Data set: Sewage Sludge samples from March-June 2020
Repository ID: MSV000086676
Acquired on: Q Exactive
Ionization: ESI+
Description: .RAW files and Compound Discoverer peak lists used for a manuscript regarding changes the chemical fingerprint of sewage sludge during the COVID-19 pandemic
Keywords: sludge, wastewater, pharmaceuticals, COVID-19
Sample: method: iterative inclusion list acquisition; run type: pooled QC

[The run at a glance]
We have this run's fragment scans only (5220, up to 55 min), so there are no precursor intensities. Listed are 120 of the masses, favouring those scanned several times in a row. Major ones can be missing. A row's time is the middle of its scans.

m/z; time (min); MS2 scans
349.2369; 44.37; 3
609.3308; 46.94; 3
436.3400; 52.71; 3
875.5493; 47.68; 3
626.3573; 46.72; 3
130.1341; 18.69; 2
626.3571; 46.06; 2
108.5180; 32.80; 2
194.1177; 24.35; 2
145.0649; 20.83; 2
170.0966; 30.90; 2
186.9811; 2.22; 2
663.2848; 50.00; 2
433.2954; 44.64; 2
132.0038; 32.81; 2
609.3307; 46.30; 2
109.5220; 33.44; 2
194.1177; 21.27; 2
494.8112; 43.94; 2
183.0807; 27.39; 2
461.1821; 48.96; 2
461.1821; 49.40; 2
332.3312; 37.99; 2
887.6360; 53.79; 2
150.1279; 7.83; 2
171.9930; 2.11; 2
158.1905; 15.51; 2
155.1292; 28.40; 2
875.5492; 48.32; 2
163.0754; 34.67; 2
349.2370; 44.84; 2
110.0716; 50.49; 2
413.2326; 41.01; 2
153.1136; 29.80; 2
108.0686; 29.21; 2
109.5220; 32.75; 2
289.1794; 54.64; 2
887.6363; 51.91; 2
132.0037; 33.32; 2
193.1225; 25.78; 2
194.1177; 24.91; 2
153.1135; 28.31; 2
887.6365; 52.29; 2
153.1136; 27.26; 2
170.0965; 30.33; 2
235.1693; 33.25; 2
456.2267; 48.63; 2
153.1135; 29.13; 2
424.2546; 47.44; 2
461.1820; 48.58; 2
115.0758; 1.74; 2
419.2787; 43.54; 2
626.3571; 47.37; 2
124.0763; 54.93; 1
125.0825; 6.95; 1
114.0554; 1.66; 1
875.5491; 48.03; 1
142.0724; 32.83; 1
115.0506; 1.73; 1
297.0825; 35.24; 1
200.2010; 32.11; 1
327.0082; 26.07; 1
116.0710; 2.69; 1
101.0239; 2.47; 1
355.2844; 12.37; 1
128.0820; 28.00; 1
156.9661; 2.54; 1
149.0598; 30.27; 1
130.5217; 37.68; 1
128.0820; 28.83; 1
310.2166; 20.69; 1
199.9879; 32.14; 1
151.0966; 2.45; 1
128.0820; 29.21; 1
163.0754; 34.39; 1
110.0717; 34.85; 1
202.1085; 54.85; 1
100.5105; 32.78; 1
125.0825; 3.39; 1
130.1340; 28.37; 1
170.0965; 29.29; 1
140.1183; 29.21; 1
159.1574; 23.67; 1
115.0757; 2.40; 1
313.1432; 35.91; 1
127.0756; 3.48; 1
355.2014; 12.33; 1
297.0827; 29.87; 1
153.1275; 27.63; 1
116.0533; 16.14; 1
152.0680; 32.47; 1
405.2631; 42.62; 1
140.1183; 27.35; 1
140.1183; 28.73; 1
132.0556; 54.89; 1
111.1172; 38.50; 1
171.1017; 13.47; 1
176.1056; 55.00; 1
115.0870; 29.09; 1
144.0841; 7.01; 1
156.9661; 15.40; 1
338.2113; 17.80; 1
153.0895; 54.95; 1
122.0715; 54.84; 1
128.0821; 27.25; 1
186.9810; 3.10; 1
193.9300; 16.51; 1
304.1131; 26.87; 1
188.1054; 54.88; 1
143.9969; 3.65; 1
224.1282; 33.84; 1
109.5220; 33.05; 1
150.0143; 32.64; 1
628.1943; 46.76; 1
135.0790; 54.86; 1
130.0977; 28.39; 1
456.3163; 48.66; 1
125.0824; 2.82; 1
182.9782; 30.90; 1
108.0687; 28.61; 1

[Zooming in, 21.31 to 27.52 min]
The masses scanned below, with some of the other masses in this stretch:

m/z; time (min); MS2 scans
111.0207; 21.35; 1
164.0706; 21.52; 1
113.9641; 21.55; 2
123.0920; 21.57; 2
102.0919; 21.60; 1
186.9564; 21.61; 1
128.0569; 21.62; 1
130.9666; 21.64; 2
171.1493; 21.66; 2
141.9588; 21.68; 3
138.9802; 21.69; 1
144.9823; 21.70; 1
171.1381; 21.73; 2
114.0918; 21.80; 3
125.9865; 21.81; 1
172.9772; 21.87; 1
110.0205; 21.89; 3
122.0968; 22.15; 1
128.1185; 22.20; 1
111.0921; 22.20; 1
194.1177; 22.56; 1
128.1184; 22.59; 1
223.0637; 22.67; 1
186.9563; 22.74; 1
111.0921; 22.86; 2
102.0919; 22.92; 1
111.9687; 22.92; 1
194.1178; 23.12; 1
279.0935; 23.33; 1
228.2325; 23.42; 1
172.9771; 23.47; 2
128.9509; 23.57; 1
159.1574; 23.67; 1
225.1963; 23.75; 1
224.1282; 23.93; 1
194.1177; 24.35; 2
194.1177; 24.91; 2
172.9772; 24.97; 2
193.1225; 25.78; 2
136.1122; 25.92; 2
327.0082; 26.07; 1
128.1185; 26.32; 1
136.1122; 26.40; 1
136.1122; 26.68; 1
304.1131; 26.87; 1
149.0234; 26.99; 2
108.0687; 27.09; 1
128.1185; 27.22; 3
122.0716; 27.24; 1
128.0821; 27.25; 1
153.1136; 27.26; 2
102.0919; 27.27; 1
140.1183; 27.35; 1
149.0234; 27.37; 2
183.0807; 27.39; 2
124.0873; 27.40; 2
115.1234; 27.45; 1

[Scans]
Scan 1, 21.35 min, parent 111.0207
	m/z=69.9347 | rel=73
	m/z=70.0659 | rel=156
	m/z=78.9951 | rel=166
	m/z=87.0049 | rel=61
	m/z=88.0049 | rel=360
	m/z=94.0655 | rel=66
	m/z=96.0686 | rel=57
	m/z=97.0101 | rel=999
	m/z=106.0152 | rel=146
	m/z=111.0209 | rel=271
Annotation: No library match. No formula scored well. Precursor loses CH4O to 78.9951.

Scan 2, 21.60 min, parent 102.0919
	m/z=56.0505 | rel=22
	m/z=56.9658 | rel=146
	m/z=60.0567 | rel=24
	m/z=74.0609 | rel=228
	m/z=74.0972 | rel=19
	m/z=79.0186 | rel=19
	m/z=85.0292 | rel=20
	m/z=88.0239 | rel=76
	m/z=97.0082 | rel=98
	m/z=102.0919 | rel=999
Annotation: Composition C5H12NO+; not identified further.

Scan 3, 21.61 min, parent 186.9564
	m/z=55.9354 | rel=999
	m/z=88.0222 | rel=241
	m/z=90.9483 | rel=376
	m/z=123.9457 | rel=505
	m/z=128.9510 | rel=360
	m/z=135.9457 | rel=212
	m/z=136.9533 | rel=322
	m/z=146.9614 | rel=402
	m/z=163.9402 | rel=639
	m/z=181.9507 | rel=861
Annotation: Likely inorganic or metal-containing ion.

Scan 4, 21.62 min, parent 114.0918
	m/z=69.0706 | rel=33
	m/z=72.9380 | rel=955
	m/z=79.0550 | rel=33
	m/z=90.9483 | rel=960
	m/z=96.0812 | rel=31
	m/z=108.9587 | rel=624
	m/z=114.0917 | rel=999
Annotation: Tentative composition C6H12NO+. Much of the strong signal is not assigned to this ion.

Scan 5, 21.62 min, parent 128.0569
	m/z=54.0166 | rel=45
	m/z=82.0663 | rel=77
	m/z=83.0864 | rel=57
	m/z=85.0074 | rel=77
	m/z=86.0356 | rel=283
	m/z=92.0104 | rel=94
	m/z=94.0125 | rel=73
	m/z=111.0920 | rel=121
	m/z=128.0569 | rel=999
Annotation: Tentative composition C3H6N5O+. This spectrum alone may not be enough to confirm it.

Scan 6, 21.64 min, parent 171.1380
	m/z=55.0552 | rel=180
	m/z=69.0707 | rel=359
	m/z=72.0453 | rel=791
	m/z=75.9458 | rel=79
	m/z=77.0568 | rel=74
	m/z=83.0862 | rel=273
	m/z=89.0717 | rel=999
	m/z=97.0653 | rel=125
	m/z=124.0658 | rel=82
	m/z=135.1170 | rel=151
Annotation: C10H19O2+; most likely C10H18O2 as [M+H]+. No structure assigned.

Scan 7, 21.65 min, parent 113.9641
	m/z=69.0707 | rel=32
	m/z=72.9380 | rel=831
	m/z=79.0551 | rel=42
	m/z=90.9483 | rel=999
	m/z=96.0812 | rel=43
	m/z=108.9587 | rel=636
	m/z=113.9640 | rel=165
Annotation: Reads as iron adduct ion (FeC2H4NO+).

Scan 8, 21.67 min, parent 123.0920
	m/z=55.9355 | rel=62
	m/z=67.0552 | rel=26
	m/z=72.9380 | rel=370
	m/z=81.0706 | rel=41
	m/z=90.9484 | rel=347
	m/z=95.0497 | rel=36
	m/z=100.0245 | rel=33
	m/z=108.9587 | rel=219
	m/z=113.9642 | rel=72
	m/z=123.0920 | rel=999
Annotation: Tentative composition C7H11N2+. This spectrum alone may not be enough to confirm it.

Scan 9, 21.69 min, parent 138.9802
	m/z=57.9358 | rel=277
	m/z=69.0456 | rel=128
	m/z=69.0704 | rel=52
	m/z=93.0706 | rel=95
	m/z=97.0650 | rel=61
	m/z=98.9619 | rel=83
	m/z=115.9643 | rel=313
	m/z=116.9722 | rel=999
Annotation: Likely inorganic or metal-containing ion.

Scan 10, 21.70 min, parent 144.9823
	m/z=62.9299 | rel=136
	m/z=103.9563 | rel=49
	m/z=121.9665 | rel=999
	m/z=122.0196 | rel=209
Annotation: Likely inorganic or metal-containing ion.

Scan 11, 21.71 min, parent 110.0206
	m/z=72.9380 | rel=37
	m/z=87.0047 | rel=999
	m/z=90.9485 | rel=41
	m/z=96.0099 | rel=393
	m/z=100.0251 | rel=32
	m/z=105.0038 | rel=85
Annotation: Likely inorganic or metal-containing ion.

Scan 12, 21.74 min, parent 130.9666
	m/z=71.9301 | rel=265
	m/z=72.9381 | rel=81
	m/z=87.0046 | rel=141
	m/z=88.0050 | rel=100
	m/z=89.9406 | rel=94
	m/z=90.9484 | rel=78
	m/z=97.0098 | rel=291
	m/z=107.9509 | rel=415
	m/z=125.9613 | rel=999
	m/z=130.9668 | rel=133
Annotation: Likely inorganic or metal-containing ion.

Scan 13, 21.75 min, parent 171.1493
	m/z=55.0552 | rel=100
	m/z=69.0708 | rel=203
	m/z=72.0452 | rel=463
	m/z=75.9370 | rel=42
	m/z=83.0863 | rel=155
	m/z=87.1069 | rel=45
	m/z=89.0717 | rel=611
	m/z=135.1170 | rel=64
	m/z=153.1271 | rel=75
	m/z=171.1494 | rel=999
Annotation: [M+H]+ of C9H18N2O; best candidate, uncertain: 3-Cyclohexyl-1,1-dimethylurea, CN(C)C(=O)NC1CCCCC1.
Peaks:
171.1494 C9H19N2O+ precursor
89.0717 C3H9N2O+
83.0863 C6H11+
72.0452 C3H6NO+
69.0708 C5H9+
55.0552 C4H7+
Structure candidates for C9H18N2O [M+H]+, most likely first:
3-Cyclohexyl-1,1-dimethylurea, CN(C)C(=O)NC1CCCCC1 61%
none of these 39%

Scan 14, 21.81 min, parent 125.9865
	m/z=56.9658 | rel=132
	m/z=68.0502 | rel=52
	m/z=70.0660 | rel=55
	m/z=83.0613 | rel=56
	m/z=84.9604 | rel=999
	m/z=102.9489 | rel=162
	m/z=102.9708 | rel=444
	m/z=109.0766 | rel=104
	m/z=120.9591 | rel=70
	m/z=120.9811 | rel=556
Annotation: Likely inorganic or metal-containing ion.

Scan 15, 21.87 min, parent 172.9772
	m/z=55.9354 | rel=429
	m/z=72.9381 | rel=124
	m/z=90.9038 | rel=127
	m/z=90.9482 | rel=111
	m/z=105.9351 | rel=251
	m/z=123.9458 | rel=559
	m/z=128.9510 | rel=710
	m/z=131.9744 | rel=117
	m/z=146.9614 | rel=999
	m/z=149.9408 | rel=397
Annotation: Likely inorganic or metal-containing ion.

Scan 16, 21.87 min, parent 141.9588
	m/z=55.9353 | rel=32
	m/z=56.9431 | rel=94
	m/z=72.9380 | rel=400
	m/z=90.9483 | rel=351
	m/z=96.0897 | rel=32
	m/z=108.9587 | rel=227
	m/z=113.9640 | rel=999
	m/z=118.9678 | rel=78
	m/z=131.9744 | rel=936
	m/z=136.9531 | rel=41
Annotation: Likely inorganic or metal-containing ion.

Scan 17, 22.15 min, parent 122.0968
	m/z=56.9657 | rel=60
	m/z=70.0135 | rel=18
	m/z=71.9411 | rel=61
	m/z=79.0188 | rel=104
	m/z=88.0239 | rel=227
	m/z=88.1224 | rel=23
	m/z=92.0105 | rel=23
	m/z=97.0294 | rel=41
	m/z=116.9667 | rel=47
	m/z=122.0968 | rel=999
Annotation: Likely inorganic or metal-containing ion. This scan alone may not settle the call.

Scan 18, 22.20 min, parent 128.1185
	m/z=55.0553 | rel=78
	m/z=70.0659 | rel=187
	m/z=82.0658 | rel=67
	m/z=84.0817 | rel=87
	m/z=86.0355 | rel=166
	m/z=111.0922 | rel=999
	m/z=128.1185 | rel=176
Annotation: Composition C6H14N3+; not identified further.
Peaks:
128.1185 C6H14N3+ precursor
111.0922 C6H11N2+
84.0817 C5H10N+
82.0658 C5H8N+
70.0659 C4H8N+
55.0553 C4H7+
Structure candidates for C6H13N3 [M+H]+, most likely first:
(2-methyl-1,4,5,6-tetrahydropyrimidin-6-yl)methanamine, CC1=NCCC(CN)N1 6%
3-(3-aminopropylamino)propanenitrile, N#CCCNCCCN 6%
none of these 88%

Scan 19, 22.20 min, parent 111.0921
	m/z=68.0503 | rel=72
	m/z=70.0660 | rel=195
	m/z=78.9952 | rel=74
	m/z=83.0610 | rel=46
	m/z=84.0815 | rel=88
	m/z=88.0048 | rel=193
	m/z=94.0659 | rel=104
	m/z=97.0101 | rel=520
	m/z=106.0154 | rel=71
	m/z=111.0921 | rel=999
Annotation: Composition C6H11N2+; not identified further.

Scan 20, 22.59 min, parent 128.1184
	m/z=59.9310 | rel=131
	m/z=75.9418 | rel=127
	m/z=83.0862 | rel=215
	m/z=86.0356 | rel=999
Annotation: Tentative composition C6H14N3+.

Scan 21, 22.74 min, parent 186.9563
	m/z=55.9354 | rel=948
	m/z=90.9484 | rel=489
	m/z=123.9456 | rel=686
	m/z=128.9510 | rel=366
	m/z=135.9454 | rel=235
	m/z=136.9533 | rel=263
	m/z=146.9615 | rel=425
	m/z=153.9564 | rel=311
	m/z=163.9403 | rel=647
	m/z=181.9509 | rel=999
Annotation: Likely inorganic or metal-containing ion.

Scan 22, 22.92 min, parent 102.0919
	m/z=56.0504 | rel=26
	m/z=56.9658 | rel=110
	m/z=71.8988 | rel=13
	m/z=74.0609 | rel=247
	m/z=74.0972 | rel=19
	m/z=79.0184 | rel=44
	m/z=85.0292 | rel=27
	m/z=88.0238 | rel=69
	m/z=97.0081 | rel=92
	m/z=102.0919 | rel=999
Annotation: Tentative composition C5H12NO+.

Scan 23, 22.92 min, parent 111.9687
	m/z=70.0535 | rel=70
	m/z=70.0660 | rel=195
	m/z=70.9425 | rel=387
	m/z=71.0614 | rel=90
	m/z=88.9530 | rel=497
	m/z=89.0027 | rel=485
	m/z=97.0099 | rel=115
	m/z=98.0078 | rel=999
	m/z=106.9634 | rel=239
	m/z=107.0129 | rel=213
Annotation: Likely inorganic or metal-containing ion. This scan alone may not settle the call.

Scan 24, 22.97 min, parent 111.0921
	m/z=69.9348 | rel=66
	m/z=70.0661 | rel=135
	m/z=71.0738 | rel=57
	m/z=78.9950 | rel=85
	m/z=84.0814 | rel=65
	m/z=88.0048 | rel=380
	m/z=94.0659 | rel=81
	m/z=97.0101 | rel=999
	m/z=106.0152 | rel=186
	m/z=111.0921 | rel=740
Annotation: Tentative composition C6H11N2+. Possibly formed in the source. Much of the strong signal is not assigned to this ion.

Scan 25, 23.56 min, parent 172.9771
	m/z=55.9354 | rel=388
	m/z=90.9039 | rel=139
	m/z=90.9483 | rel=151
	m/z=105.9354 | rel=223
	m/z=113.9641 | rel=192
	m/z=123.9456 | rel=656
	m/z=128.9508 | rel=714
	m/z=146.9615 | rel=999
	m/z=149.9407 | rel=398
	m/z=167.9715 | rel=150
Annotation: Likely inorganic or metal-containing ion.

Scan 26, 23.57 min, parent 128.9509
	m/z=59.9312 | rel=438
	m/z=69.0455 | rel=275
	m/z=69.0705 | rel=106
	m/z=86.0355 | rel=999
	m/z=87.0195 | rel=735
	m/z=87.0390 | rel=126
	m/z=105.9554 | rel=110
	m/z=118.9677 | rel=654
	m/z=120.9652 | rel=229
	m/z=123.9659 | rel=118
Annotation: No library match. No formula scored well.

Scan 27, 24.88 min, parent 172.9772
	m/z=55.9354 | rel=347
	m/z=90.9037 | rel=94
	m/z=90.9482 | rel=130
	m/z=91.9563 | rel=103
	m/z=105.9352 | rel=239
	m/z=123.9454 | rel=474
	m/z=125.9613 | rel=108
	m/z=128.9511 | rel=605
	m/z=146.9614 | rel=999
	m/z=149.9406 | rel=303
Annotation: Likely inorganic or metal-containing ion.

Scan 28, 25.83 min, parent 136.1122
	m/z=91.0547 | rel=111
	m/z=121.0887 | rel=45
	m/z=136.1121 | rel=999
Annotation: Composition C9H14N+; not identified further.
Peaks:
136.1121 C9H14N+ precursor
121.0887 C8H11N+•
91.0547 C7H7+

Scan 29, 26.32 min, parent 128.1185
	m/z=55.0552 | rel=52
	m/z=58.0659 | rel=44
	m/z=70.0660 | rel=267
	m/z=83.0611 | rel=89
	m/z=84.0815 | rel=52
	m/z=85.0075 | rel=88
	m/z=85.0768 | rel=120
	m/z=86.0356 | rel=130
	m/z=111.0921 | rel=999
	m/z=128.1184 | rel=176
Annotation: Composition C6H14N3+; not identified further.
Peaks:
128.1184 C6H14N3+ precursor
111.0921 C6H11N2+
85.0768 C4H9N2+
84.0815 C5H10N+
83.0611 C4H7N2+
70.0660 C4H8N+
58.0659 C3H8N+
55.0552 C4H7+
Structure candidates for C6H13N3 [M+H]+, most likely first:
3-(3-aminopropylamino)propanenitrile, N#CCCNCCCN 12%
(2-methyl-1,4,5,6-tetrahydropyrimidin-6-yl)methanamine, CC1=NCCC(CN)N1 4%
none of these 84%

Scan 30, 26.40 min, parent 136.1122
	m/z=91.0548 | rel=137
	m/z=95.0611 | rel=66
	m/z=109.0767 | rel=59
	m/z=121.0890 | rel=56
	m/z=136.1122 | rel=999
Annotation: Composition C9H14N+; not identified further.
Peaks:
136.1122 C9H14N+ precursor
121.0890 C8H11N+•
91.0548 C7H7+

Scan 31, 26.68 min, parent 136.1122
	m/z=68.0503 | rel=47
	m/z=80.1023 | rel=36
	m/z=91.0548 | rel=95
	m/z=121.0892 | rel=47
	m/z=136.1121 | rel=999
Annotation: Composition C9H14N+; not identified further.
Peaks:
136.1121 C9H14N+ precursor
121.0892 C8H11N+•
91.0548 C7H7+
68.0503 C4H6N+

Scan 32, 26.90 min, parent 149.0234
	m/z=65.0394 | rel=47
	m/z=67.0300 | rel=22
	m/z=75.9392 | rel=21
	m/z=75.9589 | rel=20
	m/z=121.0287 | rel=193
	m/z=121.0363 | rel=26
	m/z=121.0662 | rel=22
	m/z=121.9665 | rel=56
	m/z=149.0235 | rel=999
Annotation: Composition C8H5O3+; not identified further.
Peaks:
149.0235 C8H5O3+ precursor
121.0287 C7H5O2+
65.0394 C5H5+

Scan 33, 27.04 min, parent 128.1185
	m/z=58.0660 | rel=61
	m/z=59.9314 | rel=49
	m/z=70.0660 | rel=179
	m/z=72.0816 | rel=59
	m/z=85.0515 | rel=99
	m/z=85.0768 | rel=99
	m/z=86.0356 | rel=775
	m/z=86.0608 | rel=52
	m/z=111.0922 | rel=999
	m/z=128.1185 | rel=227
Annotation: Composition C6H14N3+; not identified further.
Peaks:
128.1185 C6H14N3+ precursor
111.0922 C6H11N2+
85.0768 C4H9N2+
72.0816 C4H10N+
70.0660 C4H8N+
58.0660 C3H8N+
Structure candidates for C6H13N3 [M+H]+, most likely first:
3-(3-aminopropylamino)propanenitrile, N#CCCNCCCN 12%
(2-methyl-1,4,5,6-tetrahydropyrimidin-6-yl)methanamine, CC1=NCCC(CN)N1 4%
none of these 84%

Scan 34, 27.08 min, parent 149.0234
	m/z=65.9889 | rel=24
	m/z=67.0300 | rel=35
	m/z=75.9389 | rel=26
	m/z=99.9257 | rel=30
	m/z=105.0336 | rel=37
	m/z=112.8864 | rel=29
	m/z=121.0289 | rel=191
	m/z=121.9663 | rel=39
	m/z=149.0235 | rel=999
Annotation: Composition C8H5O3+; not identified further.
Peaks:
149.0235 C8H5O3+ precursor
121.0289 C7H5O2+
105.0336 C7H5O+

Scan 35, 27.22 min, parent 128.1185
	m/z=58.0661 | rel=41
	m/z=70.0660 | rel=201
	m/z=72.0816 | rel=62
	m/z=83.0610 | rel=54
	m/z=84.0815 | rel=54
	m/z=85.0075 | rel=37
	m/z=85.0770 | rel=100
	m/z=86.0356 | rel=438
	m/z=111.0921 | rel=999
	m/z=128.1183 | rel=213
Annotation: Composition C6H14N3+; not identified further.
Peaks:
128.1183 C6H14N3+ precursor
111.0921 C6H11N2+
85.0770 C4H9N2+
84.0815 C5H10N+
83.0610 C4H7N2+
72.0816 C4H10N+
70.0660 C4H8N+
58.0661 C3H8N+
Structure candidates for C6H13N3 [M+H]+, most likely first:
3-(3-aminopropylamino)propanenitrile, N#CCCNCCCN 12%
(2-methyl-1,4,5,6-tetrahydropyrimidin-6-yl)methanamine, CC1=NCCC(CN)N1 4%
none of these 84%

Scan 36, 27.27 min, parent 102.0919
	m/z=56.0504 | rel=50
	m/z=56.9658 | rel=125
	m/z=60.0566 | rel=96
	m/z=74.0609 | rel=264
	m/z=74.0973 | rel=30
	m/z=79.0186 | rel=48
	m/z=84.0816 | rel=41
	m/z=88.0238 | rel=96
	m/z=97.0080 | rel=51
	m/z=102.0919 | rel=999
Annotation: Composition C5H12NO+; not identified further.
Peaks:
102.0919 C5H12NO+ precursor
84.0816 C5H10N+
74.0973 C4H12N+
74.0609 C3H8NO+
56.0504 C3H6N+

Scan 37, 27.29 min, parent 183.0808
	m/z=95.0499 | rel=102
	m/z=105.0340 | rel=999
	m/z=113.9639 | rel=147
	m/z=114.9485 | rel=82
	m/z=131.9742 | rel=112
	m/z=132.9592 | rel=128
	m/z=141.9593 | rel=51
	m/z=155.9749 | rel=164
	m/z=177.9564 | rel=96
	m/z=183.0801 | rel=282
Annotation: Best structure, with high confidence: Benzophenone, O=C(c1ccccc1)c1ccccc1 (C13H10O, [M+H]+). Likely class: Benzene and substituted derivatives.
Peaks:
183.0801 C13H11O+ precursor
105.0340 C7H5O+ benzoyl
95.0499 C6H7O+
Structure candidates for C13H10O [M+H]+, most likely first:
Benzophenone, O=C(c1ccccc1)c1ccccc1 93%
none of these 7%

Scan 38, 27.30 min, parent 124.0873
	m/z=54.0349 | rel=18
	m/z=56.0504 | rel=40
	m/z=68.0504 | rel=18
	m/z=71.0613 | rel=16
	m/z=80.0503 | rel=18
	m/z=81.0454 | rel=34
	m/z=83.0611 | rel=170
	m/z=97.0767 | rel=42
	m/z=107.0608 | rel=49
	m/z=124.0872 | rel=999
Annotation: Composition C6H10N3+; not identified further.
Peaks:
124.0872 C6H10N3+ precursor
107.0608 C6H7N2+
97.0767 C5H9N2+
83.0611 C4H7N2+
81.0454 C4H5N2+
80.0503 C5H6N+
71.0613 C3H7N2+
68.0504 C4H6N+
56.0504 C3H6N+
54.0349 C3H4N+

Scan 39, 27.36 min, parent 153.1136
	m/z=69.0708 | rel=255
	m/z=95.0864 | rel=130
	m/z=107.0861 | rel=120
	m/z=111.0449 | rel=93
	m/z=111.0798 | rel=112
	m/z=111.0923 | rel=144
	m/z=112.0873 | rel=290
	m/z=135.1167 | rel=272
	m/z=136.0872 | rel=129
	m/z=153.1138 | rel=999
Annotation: Composition C7H13N4+; not identified further.
Peaks:
153.1138 C7H13N4+ precursor
136.0872 C7H10N3+
112.0873 C5H10N3+
111.0923 C6H11N2+
69.0708 C5H9+

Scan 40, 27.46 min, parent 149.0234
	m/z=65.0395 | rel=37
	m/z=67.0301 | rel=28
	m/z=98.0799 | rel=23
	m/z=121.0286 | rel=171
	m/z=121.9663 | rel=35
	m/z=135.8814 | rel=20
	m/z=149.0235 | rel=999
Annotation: Composition C8H5O3+; not identified further.
Peaks:
149.0235 C8H5O3+ precursor
121.0286 C7H5O2+
65.0395 C5H5+

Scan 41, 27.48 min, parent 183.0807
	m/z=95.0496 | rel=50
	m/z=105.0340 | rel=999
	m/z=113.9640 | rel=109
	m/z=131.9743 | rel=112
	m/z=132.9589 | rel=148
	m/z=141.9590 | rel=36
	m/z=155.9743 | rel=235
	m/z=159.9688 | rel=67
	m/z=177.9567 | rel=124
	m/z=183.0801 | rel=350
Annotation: Best structure, with high confidence: Benzophenone, O=C(c1ccccc1)c1ccccc1 (C13H10O, [M+H]+). Likely class: Benzene and substituted derivatives.
Peaks:
183.0801 C13H11O+ precursor
105.0340 C7H5O+ benzoyl
95.0496 C6H7O+
Structure candidates for C13H10O [M+H]+, most likely first:
Benzophenone, O=C(c1ccccc1)c1ccccc1 94%
none of these 6%

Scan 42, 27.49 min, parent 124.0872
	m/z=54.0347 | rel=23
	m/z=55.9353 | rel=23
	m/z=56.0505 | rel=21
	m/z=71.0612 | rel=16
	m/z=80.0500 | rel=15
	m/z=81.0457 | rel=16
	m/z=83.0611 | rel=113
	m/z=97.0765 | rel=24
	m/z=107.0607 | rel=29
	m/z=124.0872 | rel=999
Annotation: Composition C6H10N3+; not identified further. Likely class: Organonitrogen compounds.
Peaks:
124.0872 C6H10N3+ precursor
107.0607 C6H7N2+
97.0765 C5H9N2+
83.0611 C4H7N2+
81.0457 C4H5N2+
80.0500 C5H6N+
71.0612 C3H7N2+
56.0505 C3H6N+
54.0347 C3H4N+

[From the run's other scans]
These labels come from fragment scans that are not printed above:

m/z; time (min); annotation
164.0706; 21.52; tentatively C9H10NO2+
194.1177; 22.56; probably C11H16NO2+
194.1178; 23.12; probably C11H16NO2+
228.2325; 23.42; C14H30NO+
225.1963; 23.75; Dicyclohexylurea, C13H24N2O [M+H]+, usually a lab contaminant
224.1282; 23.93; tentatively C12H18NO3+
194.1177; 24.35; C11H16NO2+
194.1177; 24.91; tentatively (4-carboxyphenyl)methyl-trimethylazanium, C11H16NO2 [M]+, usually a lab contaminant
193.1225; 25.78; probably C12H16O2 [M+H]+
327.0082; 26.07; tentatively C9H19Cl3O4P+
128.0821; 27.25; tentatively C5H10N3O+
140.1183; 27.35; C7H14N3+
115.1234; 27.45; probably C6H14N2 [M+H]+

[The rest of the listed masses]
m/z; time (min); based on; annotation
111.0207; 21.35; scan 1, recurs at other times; unlabelled (perhaps background, or a peak's tail)
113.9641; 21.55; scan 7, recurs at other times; probably an iron adduct ion (perhaps background, or a peak's tail)
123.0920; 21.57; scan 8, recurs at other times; tentatively C7H11N2+ (perhaps background, or a peak's tail)
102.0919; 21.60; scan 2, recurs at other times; probably C5H12NO+ (perhaps background, or a peak's tail)
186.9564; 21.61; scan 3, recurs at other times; probably an inorganic or metal-containing ion (perhaps background, or a peak's tail)
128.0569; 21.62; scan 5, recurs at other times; tentatively C3H6N5O+ (perhaps background, or a peak's tail)
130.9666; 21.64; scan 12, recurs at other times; probably an inorganic or metal-containing ion (perhaps background, or a peak's tail)
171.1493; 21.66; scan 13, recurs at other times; tentatively 3-Cyclohexyl-1,1-dimethylurea, C9H18N2O [M+H]+ (perhaps background, or a peak's tail)
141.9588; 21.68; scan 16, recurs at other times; probably an inorganic or metal-containing ion (perhaps background, or a peak's tail)
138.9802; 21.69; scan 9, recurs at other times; probably an inorganic or metal-containing ion (perhaps background, or a peak's tail)
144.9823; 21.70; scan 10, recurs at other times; probably an inorganic or metal-containing ion (perhaps background, or a peak's tail)
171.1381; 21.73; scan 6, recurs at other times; probably C10H18O2 [M+H]+ (perhaps background, or a peak's tail)
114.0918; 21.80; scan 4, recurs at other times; tentatively C6H12NO+ (the spectrum may be mixed) (perhaps background, or a peak's tail)
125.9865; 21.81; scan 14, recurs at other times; probably an inorganic or metal-containing ion (perhaps background, or a peak's tail)
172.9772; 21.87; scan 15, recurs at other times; probably an inorganic or metal-containing ion (perhaps background, or a peak's tail)
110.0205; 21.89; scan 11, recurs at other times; probably an inorganic or metal-containing ion (perhaps background, or a peak's tail)
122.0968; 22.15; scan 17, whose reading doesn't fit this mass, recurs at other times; unlabelled (perhaps background, or a peak's tail)
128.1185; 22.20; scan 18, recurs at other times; C6H14N3+ (perhaps background, or a peak's tail)
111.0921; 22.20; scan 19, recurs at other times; probably C6H11N2+ (perhaps background, or a peak's tail)
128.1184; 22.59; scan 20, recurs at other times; tentatively C6H14N3+ (perhaps background, or a peak's tail)
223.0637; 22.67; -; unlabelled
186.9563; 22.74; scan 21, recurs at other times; probably an inorganic or metal-containing ion (perhaps background, or a peak's tail)
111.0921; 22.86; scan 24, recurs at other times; tentatively C6H11N2+ (the spectrum may be mixed) (perhaps background, or a peak's tail)
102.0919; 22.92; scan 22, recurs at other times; tentatively C5H12NO+ (perhaps background, or a peak's tail)
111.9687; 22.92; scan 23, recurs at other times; probably an inorganic or metal-containing ion (perhaps background, or a peak's tail)
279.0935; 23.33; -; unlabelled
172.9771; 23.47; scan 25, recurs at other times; probably an inorganic or metal-containing ion (perhaps background, or a peak's tail)
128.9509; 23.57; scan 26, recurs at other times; unlabelled (perhaps background, or a peak's tail)
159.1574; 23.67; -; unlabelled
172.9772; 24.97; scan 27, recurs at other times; probably an inorganic or metal-containing ion (perhaps background, or a peak's tail)
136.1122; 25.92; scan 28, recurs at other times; C9H14N+ (perhaps background, or a peak's tail)
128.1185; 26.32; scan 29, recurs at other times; C6H14N3+ (perhaps background, or a peak's tail)
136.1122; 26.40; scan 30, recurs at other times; C9H14N+ (perhaps background, or a peak's tail)
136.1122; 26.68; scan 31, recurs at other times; C9H14N+ (perhaps background, or a peak's tail)
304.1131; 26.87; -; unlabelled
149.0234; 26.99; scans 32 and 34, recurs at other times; C8H5O3+ (perhaps background, or a peak's tail)
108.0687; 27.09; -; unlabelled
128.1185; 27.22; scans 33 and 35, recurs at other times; C6H14N3+ (perhaps background, or a peak's tail)
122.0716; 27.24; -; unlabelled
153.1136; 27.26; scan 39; C7H13N4+
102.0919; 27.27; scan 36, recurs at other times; C5H12NO+ (perhaps background, or a peak's tail)
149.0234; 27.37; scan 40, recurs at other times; C8H5O3+ (perhaps background, or a peak's tail)
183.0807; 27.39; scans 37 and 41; Benzophenone, C13H10O [M+H]+, usually a lab contaminant
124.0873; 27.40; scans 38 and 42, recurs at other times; C6H10N3+ (perhaps background, or a peak's tail)